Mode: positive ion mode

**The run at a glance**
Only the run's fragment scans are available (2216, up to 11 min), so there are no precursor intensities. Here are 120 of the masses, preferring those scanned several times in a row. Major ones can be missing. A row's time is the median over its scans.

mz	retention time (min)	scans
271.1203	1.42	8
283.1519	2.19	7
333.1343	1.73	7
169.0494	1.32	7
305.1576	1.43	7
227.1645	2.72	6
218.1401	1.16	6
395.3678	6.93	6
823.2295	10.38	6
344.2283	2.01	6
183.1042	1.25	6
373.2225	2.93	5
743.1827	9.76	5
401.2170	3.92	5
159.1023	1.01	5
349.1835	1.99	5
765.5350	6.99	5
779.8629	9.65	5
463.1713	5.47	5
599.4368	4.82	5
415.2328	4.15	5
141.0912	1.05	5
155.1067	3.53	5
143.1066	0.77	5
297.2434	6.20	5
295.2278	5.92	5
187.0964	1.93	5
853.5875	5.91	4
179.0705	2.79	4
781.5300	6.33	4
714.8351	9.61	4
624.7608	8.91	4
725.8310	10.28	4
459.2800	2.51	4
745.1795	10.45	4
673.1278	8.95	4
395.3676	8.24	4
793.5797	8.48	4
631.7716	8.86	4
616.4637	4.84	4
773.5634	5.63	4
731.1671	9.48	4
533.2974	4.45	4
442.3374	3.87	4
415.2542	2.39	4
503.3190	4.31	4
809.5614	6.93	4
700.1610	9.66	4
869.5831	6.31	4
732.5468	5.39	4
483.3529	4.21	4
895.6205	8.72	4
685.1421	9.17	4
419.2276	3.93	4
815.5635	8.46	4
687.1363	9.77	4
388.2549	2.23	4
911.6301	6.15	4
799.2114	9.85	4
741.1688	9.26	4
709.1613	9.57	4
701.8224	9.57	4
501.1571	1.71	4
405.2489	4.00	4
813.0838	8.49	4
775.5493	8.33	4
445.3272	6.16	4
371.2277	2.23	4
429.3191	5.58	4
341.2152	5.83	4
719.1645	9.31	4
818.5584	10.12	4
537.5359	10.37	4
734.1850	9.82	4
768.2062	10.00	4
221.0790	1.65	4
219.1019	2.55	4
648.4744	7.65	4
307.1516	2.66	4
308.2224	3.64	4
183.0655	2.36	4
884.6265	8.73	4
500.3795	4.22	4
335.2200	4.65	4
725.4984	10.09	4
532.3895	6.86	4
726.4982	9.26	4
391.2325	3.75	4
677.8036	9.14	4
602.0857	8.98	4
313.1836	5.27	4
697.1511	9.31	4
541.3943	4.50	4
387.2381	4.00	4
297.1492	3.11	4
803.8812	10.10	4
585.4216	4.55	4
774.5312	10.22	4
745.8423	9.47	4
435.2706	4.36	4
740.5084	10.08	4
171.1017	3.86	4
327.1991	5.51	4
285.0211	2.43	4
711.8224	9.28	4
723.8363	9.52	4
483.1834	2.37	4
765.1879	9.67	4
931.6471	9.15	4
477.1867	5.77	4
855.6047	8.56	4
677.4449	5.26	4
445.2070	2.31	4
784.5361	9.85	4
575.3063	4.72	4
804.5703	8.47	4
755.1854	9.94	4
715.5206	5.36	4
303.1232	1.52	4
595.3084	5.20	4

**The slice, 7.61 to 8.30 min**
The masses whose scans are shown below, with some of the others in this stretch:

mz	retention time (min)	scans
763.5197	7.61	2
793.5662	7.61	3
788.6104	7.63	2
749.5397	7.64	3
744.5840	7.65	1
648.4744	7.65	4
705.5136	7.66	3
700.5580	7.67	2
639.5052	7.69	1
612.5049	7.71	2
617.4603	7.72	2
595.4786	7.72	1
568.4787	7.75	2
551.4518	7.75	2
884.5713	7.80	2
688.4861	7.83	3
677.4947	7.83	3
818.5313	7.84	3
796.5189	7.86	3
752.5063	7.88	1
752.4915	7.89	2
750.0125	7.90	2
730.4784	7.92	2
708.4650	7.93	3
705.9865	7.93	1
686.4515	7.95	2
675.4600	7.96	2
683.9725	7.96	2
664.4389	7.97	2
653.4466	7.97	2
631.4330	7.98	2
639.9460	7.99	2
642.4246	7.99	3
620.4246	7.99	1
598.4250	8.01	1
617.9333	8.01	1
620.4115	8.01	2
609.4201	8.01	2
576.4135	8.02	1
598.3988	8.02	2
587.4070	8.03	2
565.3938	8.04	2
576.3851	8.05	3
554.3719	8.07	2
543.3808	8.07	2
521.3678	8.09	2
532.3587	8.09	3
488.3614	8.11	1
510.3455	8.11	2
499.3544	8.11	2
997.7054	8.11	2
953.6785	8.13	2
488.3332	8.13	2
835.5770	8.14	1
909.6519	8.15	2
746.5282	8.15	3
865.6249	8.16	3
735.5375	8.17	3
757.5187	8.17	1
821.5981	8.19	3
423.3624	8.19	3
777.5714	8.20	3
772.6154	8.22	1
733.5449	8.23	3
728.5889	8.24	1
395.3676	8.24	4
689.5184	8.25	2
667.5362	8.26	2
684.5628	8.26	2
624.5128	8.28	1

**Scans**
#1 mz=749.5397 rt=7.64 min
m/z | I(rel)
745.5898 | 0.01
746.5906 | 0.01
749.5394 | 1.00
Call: Tentative composition C38H78NaO12+. Another ion of the same compound would help confirm this.

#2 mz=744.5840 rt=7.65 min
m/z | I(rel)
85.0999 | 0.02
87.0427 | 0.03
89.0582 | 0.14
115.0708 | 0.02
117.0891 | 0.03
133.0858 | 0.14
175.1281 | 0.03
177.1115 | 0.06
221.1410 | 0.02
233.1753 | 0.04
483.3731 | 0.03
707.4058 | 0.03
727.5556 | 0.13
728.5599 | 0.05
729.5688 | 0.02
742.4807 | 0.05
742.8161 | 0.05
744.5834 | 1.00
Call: Tentative composition C38H82NO12+. This scan alone may not settle the call.

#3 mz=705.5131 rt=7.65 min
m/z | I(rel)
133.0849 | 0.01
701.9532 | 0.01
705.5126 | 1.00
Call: [M+Na]+ of C36H74O11; a weak lead is CCCCCCCCCCCCCCCCOCCOCCOCCOCCOCCOCCOCCOCCOCCOCCO or something close to it. Another ion of the same compound would help confirm this.
Peaks:
  133.0849 C6H13O3+
  705.5126 C36H74NaO11+ precursor

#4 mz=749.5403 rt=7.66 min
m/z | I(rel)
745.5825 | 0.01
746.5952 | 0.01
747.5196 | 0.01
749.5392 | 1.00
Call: Tentative composition C38H78NaO12+. Another ion of the same compound would help confirm this.

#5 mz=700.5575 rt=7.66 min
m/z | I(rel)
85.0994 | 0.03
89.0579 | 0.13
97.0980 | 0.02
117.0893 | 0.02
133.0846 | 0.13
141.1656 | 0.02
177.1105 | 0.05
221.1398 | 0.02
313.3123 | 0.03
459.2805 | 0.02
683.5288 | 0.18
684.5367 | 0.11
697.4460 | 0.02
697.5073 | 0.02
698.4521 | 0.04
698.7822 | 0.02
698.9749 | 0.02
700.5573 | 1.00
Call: Appears at about the same time as scan 3, and the two masses fit one molecule, C36H74O11, as [M+Na]+ there and [M+NH4]+ here. The ion is then C36H78NO11+.

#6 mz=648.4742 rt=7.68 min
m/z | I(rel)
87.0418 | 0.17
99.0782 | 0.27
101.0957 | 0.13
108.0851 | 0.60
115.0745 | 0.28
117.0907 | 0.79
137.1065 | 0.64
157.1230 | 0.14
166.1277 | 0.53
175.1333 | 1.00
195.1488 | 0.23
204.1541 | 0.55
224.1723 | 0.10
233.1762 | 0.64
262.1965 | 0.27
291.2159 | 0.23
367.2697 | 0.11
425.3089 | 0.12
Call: Small ions: 137.1065 C8H13N2+, 117.0907 C6H13O2+. Formula: undetermined. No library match.

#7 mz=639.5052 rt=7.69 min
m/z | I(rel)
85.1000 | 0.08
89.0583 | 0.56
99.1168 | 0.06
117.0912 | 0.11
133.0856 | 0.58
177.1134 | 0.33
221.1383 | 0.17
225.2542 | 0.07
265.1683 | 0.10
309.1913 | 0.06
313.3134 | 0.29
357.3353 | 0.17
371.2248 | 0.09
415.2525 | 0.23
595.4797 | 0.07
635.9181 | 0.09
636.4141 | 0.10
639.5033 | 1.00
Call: Tentative composition C34H71O10+. This scan alone may not settle the call.

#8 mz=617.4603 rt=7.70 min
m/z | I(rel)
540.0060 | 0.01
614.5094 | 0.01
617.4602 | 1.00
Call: Tentative composition C32H66NaO9+. Another ion of the same compound would help confirm this.

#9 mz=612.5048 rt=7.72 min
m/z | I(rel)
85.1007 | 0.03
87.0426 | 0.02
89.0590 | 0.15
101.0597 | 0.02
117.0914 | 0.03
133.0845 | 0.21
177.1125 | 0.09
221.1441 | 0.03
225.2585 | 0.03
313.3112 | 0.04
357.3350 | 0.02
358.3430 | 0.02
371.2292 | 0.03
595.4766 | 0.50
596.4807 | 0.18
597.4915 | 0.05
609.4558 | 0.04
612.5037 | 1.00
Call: [M+NH4]+ of C32H66O9; a weak lead is CCCCCCCCCCCCCCCCOCCOCCOCCOCCOCCOCCOCCOCCO or something close to it. This scan alone may not settle the call.
Peaks:
  85.1007 C6H13+
  117.0914 C6H13O2+
  595.4766 C32H67O9+ (NH3 lost)
  612.5037 C32H70NO9+ precursor

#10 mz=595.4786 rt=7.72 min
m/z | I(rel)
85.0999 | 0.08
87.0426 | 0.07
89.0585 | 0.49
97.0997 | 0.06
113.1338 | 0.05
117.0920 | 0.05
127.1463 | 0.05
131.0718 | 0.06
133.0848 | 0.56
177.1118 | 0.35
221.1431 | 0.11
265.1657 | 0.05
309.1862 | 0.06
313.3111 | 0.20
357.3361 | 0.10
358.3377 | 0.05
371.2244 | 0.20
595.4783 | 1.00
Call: Elutes with scan 9, and together they fit one molecule, C32H66O9, as [M+NH4]+ there and [M+H]+ here. So this ion is probably C32H67O9+.

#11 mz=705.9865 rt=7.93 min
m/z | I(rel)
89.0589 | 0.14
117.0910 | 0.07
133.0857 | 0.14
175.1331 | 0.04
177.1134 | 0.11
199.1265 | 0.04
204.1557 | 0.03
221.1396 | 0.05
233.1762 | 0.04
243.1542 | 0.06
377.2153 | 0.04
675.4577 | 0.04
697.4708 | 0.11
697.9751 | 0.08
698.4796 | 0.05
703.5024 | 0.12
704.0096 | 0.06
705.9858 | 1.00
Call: Small ions: 133.0857 C6H13O3+, 117.0910 C6H13O2+, 89.0589 C4H9O2+. Formula: undetermined. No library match.

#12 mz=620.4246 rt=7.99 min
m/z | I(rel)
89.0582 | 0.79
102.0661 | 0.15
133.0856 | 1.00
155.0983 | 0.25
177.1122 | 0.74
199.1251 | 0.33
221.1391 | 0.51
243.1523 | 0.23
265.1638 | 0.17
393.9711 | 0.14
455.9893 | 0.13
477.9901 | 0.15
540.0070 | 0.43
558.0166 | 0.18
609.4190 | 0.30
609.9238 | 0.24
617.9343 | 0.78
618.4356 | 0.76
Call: Small ions: 133.0856 C6H13O3+, 102.0661 C3H8N3O+. Formula: undetermined. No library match.

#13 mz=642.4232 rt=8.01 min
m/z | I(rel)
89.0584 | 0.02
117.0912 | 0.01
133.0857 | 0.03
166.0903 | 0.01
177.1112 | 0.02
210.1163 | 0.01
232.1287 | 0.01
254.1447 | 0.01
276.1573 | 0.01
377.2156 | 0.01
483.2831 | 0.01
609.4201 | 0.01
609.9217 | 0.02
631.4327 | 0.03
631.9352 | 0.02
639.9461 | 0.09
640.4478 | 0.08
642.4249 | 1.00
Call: Small ions: 133.0857 C6H13O3+, 117.0912 C6H13O2+. Formula: undetermined. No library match.

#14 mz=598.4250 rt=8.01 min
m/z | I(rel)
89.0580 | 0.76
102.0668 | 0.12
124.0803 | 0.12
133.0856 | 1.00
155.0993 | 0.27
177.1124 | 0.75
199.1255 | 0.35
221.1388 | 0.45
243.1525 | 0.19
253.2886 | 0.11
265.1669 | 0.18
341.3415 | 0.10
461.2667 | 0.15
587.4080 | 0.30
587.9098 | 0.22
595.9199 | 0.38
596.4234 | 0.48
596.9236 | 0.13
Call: Small ions: 133.0856 C6H13O3+. Formula: undetermined. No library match.

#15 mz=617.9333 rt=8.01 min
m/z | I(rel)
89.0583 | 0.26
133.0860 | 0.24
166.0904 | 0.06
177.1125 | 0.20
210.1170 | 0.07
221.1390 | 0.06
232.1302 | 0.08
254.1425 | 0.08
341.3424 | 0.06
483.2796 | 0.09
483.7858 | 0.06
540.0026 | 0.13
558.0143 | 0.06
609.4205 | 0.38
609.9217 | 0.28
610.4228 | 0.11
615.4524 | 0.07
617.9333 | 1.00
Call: Likely inorganic or metal-containing ion. This scan alone may not settle the call.

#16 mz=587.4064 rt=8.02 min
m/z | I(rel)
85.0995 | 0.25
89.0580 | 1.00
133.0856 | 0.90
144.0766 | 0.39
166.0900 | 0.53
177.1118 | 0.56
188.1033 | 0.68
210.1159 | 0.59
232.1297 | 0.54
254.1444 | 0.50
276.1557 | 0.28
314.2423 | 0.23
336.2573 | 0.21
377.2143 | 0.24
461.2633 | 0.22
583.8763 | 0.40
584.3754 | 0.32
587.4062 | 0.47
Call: Small ions: 144.0766 C5H10N3O2+, 133.0856 C6H13O3+. Formula: undetermined. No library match.

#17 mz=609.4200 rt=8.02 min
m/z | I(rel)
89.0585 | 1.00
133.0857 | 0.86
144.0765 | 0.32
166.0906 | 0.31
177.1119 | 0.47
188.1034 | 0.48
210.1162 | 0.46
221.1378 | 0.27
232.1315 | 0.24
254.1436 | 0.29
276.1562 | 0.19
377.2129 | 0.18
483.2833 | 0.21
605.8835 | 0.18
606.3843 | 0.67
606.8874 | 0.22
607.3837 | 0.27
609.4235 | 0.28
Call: Small ions: 144.0765 C5H10N3O2+, 133.0857 C6H13O3+. Formula: undetermined. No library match.

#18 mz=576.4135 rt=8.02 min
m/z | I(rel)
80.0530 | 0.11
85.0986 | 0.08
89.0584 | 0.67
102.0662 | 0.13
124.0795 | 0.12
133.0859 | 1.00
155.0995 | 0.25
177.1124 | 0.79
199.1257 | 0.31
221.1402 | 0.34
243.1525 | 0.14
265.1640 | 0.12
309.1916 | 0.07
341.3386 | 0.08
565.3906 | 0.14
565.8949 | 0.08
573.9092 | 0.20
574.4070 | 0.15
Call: Small ions: 133.0859 C6H13O3+, 102.0662 C3H8N3O+. Formula: undetermined. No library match.

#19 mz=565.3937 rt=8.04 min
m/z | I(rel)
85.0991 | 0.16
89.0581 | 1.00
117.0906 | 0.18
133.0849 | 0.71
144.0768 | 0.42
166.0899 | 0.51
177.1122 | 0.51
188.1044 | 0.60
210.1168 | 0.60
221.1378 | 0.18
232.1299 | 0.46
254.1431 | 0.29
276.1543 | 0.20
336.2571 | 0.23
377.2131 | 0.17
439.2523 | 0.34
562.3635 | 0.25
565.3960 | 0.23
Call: Small ions: 117.0906 C6H13O2+. Formula: undetermined. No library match.

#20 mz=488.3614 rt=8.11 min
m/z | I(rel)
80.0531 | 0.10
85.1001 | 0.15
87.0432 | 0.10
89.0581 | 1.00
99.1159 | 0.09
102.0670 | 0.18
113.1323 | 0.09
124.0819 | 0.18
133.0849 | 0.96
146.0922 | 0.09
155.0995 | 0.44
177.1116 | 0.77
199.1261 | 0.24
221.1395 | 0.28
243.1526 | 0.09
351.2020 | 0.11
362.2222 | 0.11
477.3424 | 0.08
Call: Small ions: 146.0922 C5H12N3O2+, 113.1323 C8H17+, 87.0432 C4H7O2+. Formula: undetermined. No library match.

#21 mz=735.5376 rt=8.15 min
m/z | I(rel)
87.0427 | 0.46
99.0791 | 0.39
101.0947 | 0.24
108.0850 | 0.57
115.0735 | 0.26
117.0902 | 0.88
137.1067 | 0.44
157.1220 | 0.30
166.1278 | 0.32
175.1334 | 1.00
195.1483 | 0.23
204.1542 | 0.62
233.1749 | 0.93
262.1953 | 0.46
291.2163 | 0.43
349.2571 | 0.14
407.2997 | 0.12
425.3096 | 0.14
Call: Small ions: 157.1220 C9H17O2+, 137.1067 C8H13N2+. Formula: undetermined. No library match.

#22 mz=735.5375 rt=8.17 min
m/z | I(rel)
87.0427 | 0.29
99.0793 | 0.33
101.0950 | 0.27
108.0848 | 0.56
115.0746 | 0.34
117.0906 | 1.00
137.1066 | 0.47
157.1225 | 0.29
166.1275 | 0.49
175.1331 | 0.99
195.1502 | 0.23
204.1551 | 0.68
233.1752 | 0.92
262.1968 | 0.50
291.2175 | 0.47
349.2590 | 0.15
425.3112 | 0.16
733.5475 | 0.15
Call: Small ions: 157.1225 C9H17O2+, 137.1066 C8H13N2+, 117.0906 C6H13O2+. Formula: undetermined. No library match.

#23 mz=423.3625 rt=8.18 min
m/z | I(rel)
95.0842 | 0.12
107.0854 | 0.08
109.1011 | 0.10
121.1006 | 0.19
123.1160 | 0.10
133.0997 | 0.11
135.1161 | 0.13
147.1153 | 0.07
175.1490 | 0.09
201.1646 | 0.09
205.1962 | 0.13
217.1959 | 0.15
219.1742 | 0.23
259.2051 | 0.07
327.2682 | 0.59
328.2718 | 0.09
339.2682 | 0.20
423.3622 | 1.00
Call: C30H47O+; most likely C30H46O as [M+H]+. No structure assigned.
Peaks:
  107.0854 C8H11+
  109.1011 C8H13+
  121.1006 C9H13+
  123.1160 C9H15+
  135.1161 C10H15+
  219.1742 C15H23O+
  259.2051 C18H27O+
  327.2682 C23H35O+ (C7H12 lost)
  339.2682 C24H35O+ (C6H12 lost)
  423.3622 C30H47O+ precursor

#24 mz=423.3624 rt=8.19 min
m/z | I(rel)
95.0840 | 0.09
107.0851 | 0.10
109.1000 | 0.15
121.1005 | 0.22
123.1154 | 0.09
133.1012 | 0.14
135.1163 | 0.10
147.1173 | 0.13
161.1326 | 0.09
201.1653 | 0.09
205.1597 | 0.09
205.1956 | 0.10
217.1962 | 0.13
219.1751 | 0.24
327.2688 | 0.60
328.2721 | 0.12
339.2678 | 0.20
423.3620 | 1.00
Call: C30H47O+; most likely C30H46O as [M+H]+. No structure assigned.
Peaks:
  107.0851 C8H11+
  109.1000 C8H13+
  121.1005 C9H13+
  133.1012 C10H13+
  135.1163 C10H15+
  147.1173 C11H15+
  161.1326 C12H17+
  205.1956 C15H25+
  327.2688 C23H35O+ (C7H12 lost)
  339.2678 C24H35O+ (C6H12 lost)
  423.3620 C30H47O+ precursor

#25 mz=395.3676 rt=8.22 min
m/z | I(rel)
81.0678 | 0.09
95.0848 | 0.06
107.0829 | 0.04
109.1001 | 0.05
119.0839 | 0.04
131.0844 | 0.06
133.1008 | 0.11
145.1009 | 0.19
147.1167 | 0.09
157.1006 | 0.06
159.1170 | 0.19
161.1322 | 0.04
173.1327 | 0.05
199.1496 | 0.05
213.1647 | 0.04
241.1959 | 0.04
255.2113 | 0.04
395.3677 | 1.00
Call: Tentative composition C29H47+. Class: Steroids and steroid derivatives.
Peaks:
  95.0848 C7H11+
  109.1001 C8H13+
  131.0844 C10H11+
  133.1008 C10H13+
  145.1009 C11H13+
  147.1167 C11H15+
  157.1006 C12H13+
  159.1170 C12H15+
  161.1322 C12H17+
  173.1327 C13H17+
  255.2113 C19H27+
  395.3677 C29H47+ precursor
Possible structures (probability):
  Ikshusterol, CCC(CCC(C)C1CCC2C3C(O)C=C4CC(O)CCC4(C)C3CCC12C)C(C)C as [M+H-2H2O]+ (19%)
  Stigmast-4-ene-3,6-diol, CCC(CCC(C)C1CCC2C3CC(O)C4=CC(O)CCC4(C)C3CCC12C)C(C)C as [M+H-2H2O]+ (4%)
  CCC(CCC(C)C1CCC2C3C=CC4=CC=CCC4(C)C3CCC12C)C(C)C as [M+H]+ (4%)
  something else (73%)

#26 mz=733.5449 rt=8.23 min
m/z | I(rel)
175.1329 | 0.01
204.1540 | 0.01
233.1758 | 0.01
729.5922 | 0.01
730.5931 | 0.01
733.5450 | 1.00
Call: Composition C38H78NaO11+; not identified further. Another ion of the same compound would help confirm this.

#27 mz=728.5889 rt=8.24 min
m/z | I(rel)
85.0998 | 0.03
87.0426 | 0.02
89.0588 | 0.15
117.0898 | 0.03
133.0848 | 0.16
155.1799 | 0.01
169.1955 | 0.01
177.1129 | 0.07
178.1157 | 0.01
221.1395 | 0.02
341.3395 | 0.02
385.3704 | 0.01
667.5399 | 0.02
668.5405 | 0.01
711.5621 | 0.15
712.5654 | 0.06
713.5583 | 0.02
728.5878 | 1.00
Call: [M+NH4]+ of C38H78O11; a weak lead is CCCCCCCCCCCCCCCCCCOCCOCCOCCOCCOCCOCCOCCOCCOCCOCCO or something close to it. Class: Organooxygen compounds.
Peaks:
  117.0898 C6H13O2+
  155.1799 C11H23+
  169.1955 C12H25+
  341.3395 C22H45O2+
  711.5621 C38H79O11+ (NH3 lost)
  728.5878 C38H82NO11+ precursor
Possible structures for C38H78O11 [M+NH4]+ (probability):
  CCCCCCCCCCCCCCCCCCOCCOCCOCCOCCOCCOCCOCCOCCOCCOCCO (38%)
  something else (62%)

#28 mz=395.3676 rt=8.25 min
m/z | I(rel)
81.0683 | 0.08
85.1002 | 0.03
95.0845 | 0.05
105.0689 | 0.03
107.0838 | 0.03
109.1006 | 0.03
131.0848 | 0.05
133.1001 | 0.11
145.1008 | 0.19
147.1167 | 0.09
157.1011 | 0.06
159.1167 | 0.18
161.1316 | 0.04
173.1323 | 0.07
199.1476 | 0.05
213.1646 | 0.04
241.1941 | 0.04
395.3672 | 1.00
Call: Tentative composition C29H47+. Class: Steroids and steroid derivatives.
Peaks:
  85.1002 C6H13+
  95.0845 C7H11+
  105.0689 C8H9+
  109.1006 C8H13+
  131.0848 C10H11+
  133.1001 C10H13+
  145.1008 C11H13+
  147.1167 C11H15+
  157.1011 C12H13+
  159.1167 C12H15+
  161.1316 C12H17+
  173.1323 C13H17+
  199.1476 C15H19+
  241.1941 C18H25+
  395.3672 C29H47+ precursor
Possible structures (probability):
  Ikshusterol, CCC(CCC(C)C1CCC2C3C(O)C=C4CC(O)CCC4(C)C3CCC12C)C(C)C as [M+H-2H2O]+ (19%)
  Stigmast-4-ene-3,6-diol, CCC(CCC(C)C1CCC2C3CC(O)C4=CC(O)CCC4(C)C3CCC12C)C(C)C as [M+H-2H2O]+ (4%)
  CCC(CCC(C)C1CCC2C3C=CC4=CC=CCC4(C)C3CCC12C)C(C)C as [M+H]+ (4%)
  something else (73%)

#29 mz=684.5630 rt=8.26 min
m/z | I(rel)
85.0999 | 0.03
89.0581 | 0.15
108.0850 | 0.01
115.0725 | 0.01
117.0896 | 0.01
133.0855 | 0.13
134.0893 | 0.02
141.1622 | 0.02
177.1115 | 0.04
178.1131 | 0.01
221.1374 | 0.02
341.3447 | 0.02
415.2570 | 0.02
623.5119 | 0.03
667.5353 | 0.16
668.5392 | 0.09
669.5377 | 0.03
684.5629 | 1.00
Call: Composition C36H78NO10+; not identified further. This scan alone may not settle the call.

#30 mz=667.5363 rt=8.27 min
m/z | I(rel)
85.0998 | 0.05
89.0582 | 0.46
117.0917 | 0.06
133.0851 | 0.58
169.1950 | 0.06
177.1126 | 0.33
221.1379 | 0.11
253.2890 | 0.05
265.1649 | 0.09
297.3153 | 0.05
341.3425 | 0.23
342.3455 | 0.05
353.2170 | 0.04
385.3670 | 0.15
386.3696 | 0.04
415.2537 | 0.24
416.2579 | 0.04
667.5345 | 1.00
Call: [M+H]+ of C36H74O10; a weak lead is CCCCCCCCCCCCCCCCCCOCCOCCOCCOCCOCCOCCOCCOCCOCCO or something close to it.
Peaks:
  117.0917 C6H13O2+
  169.1950 C12H25+
  253.2890 C18H37+
  265.1649 C12H25O6+
  297.3153 C20H41O+
  353.2170 C16H33O8+
  385.3670 C24H49O3+
  415.2537 C18H39O10+
  667.5345 C36H75O10+ precursor
Possible structures for C36H74O10 [M+H]+ (probability):
  CCCCCCCCCCCCCCCCCCOCCOCCOCCOCCOCCOCCOCCOCCOCCO (40%)
  something else (60%)

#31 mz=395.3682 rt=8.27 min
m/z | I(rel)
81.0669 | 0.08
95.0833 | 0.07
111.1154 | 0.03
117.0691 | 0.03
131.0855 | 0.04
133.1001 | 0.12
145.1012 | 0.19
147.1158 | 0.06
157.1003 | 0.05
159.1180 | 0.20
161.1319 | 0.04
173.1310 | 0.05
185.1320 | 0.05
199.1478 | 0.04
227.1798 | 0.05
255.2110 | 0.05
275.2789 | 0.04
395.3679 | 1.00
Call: Tentative composition C29H47+. Class: Steroids and steroid derivatives.
Peaks:
  117.0691 C9H9+
  131.0855 C10H11+
  133.1001 C10H13+
  145.1012 C11H13+
  147.1158 C11H15+
  157.1003 C12H13+
  161.1319 C12H17+
  185.1320 C14H17+
  199.1478 C15H19+
  227.1798 C17H23+
  255.2110 C19H27+
  395.3679 C29H47+ precursor
Possible structures (probability):
  Ikshusterol, CCC(CCC(C)C1CCC2C3C(O)C=C4CC(O)CCC4(C)C3CCC12C)C(C)C as [M+H-2H2O]+ (19%)
  Stigmast-4-ene-3,6-diol, CCC(CCC(C)C1CCC2C3CC(O)C4=CC(O)CCC4(C)C3CCC12C)C(C)C as [M+H-2H2O]+ (4%)
  CCC(CCC(C)C1CCC2C3C=CC4=CC=CCC4(C)C3CCC12C)C(C)C as [M+H]+ (4%)
  something else (73%)

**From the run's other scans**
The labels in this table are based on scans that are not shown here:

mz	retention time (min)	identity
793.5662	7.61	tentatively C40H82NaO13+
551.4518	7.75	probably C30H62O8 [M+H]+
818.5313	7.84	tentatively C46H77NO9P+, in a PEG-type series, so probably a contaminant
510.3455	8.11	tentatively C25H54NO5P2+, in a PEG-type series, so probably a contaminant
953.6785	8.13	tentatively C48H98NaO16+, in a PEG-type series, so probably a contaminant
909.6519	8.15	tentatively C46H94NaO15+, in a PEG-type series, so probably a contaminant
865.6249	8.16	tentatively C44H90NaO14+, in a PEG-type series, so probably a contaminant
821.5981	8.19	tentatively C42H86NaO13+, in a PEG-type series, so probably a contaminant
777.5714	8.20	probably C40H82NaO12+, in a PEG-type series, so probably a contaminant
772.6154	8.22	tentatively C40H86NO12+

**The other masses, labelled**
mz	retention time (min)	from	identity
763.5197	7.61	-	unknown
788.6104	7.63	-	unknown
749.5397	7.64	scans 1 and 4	tentatively C38H78NaO12+
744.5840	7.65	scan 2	tentatively C38H82NO12+
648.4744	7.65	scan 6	unknown
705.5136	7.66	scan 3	tentatively CCCCCCCCCCCCCCCCOCCOCCOCCOCCOCCOCCOCCOCCOCCOCCO or an isomer, C36H74O11 [M+Na]+, usually a lab contaminant
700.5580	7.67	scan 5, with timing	probably [M+NH4]+ of the molecule that gives 705.5136 (C36H74O11), usually a lab contaminant
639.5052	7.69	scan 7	tentatively C34H71O10+
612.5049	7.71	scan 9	tentatively CCCCCCCCCCCCCCCCOCCOCCOCCOCCOCCOCCOCCOCCO or an isomer, C32H66O9 [M+NH4]+, usually a lab contaminant
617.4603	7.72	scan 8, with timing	probably [M+Na]+ of the molecule that gives 612.5049 (tentatively CCCCCCCCCCCCCCCCOCCOCCOCCOCCOCCOCCOCCOCCO or an isomer), usually a lab contaminant
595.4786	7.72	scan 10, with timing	probably [M+H]+ of the molecule that gives 612.5049 (tentatively CCCCCCCCCCCCCCCCOCCOCCOCCOCCOCCOCCOCCOCCO or an isomer), usually a lab contaminant
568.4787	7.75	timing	probably [M+NH4]+ of the molecule that gives 551.4518 (C30H62O8)
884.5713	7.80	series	probably a PEG-type polymer or detergent, one of a series 44.026 Da apart in neutral mass
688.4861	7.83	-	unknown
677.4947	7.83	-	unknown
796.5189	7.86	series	probably a PEG-type polymer or detergent, one of a series 44.026 Da apart in neutral mass
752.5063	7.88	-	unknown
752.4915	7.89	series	probably a PEG-type polymer or detergent, one of a series 44.026 Da apart in neutral mass
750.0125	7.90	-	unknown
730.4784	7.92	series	probably a PEG-type polymer or detergent, one of a series 44.026 Da apart in neutral mass
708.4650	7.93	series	probably a PEG-type polymer or detergent, one of a series 44.026 Da apart in neutral mass
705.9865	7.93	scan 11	unknown
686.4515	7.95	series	probably a PEG-type polymer or detergent, one of a series 44.026 Da apart in neutral mass
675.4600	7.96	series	probably a PEG-type polymer or detergent, one of a series 44.026 Da apart in neutral mass
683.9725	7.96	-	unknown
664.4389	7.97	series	probably a PEG-type polymer or detergent, one of a series 44.026 Da apart in neutral mass
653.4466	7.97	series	probably a PEG-type polymer or detergent, one of a series 44.026 Da apart in neutral mass
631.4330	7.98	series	probably a PEG-type polymer or detergent, one of a series 44.026 Da apart in neutral mass
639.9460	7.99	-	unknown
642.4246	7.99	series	probably a PEG-type polymer or detergent, one of a series 44.026 Da apart in neutral mass
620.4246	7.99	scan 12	unknown
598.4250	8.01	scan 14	unknown
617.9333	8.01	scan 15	probably an inorganic or metal-containing ion
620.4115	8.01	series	probably a PEG-type polymer or detergent, one of a series 44.026 Da apart in neutral mass
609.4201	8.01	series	probably a PEG-type polymer or detergent, one of a series 44.026 Da apart in neutral mass
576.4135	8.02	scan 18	unknown
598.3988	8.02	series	probably a PEG-type polymer or detergent, one of a series 44.026 Da apart in neutral mass
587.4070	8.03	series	probably a PEG-type polymer or detergent, one of a series 44.026 Da apart in neutral mass
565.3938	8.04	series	probably a PEG-type polymer or detergent, one of a series 44.026 Da apart in neutral mass
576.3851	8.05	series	probably a PEG-type polymer or detergent, one of a series 44.026 Da apart in neutral mass
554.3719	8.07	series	probably a PEG-type polymer or detergent, one of a series 44.026 Da apart in neutral mass
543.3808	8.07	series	probably a PEG-type polymer or detergent, one of a series 44.026 Da apart in neutral mass
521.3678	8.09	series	probably a PEG-type polymer or detergent, one of a series 44.026 Da apart in neutral mass
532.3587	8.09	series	probably a PEG-type polymer or detergent, one of a series 44.026 Da apart in neutral mass
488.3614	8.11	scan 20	unknown
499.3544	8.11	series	probably a PEG-type polymer or detergent, one of a series 44.026 Da apart in neutral mass
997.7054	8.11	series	probably a PEG-type polymer or detergent, one of a series 44.026 Da apart in neutral mass
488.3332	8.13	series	probably a PEG-type polymer or detergent, one of a series 44.026 Da apart in neutral mass
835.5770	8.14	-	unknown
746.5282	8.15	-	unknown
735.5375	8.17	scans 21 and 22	unknown
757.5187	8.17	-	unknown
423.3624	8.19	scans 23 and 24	probably C30H46O [M+H]+
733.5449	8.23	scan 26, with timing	probably [M+Na]+ of the molecule that gives 728.5889 (C38H78O11), usually a lab contaminant
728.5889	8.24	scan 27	tentatively CCCCCCCCCCCCCCCCCCOCCOCCOCCOCCOCCOCCOCCOCCOCCOCCO or an isomer, C38H78O11 [M+NH4]+, usually a lab contaminant
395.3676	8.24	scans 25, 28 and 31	tentatively C29H47+
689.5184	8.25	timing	probably [M+Na]+ of the molecule that gives 667.5362 (C36H74O10), usually a lab contaminant
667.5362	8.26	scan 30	tentatively CCCCCCCCCCCCCCCCCCOCCOCCOCCOCCOCCOCCOCCOCCOCCO or an isomer, C36H74O10 [M+H]+, usually a lab contaminant
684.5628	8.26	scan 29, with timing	probably [M+NH4]+ of the molecule that gives 667.5362 (C36H74O10), usually a lab contaminant
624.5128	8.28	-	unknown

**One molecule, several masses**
- At 7.66 min, 2 masses probably come from one molecule, tentatively CCCCCCCCCCCCCCCCOCCOCCOCCOCCOCCOCCOCCOCCOCCOCCO or an isomer (C36H74O11), usually a lab contaminant: 705.5136 [M+Na]+ and 700.5580 [M+NH4]+.
- At 7.71 min, 3 masses probably come from one molecule, tentatively CCCCCCCCCCCCCCCCOCCOCCOCCOCCOCCOCCOCCOCCO or an isomer (C32H66O9), usually a lab contaminant: 612.5049 [M+NH4]+, 595.4786 [M+H]+ and 617.4603 [M+Na]+.
- At 7.75 min, 2 masses probably come from one molecule, C30H62O8: 551.4518 [M+H]+ and 568.4787 [M+NH4]+.
- At 8.24 min, 2 masses probably come from one molecule, tentatively CCCCCCCCCCCCCCCCCCOCCOCCOCCOCCOCCOCCOCCOCCOCCOCCO or an isomer (C38H78O11), usually a lab contaminant: 728.5889 [M+NH4]+ and 733.5449 [M+Na]+.
- At 8.26 min, 3 masses probably come from one molecule, tentatively CCCCCCCCCCCCCCCCCCOCCOCCOCCOCCOCCOCCOCCOCCOCCO or an isomer (C36H74O10), usually a lab contaminant: 667.5362 [M+H]+, 689.5184 [M+Na]+ and 684.5628 [M+NH4]+.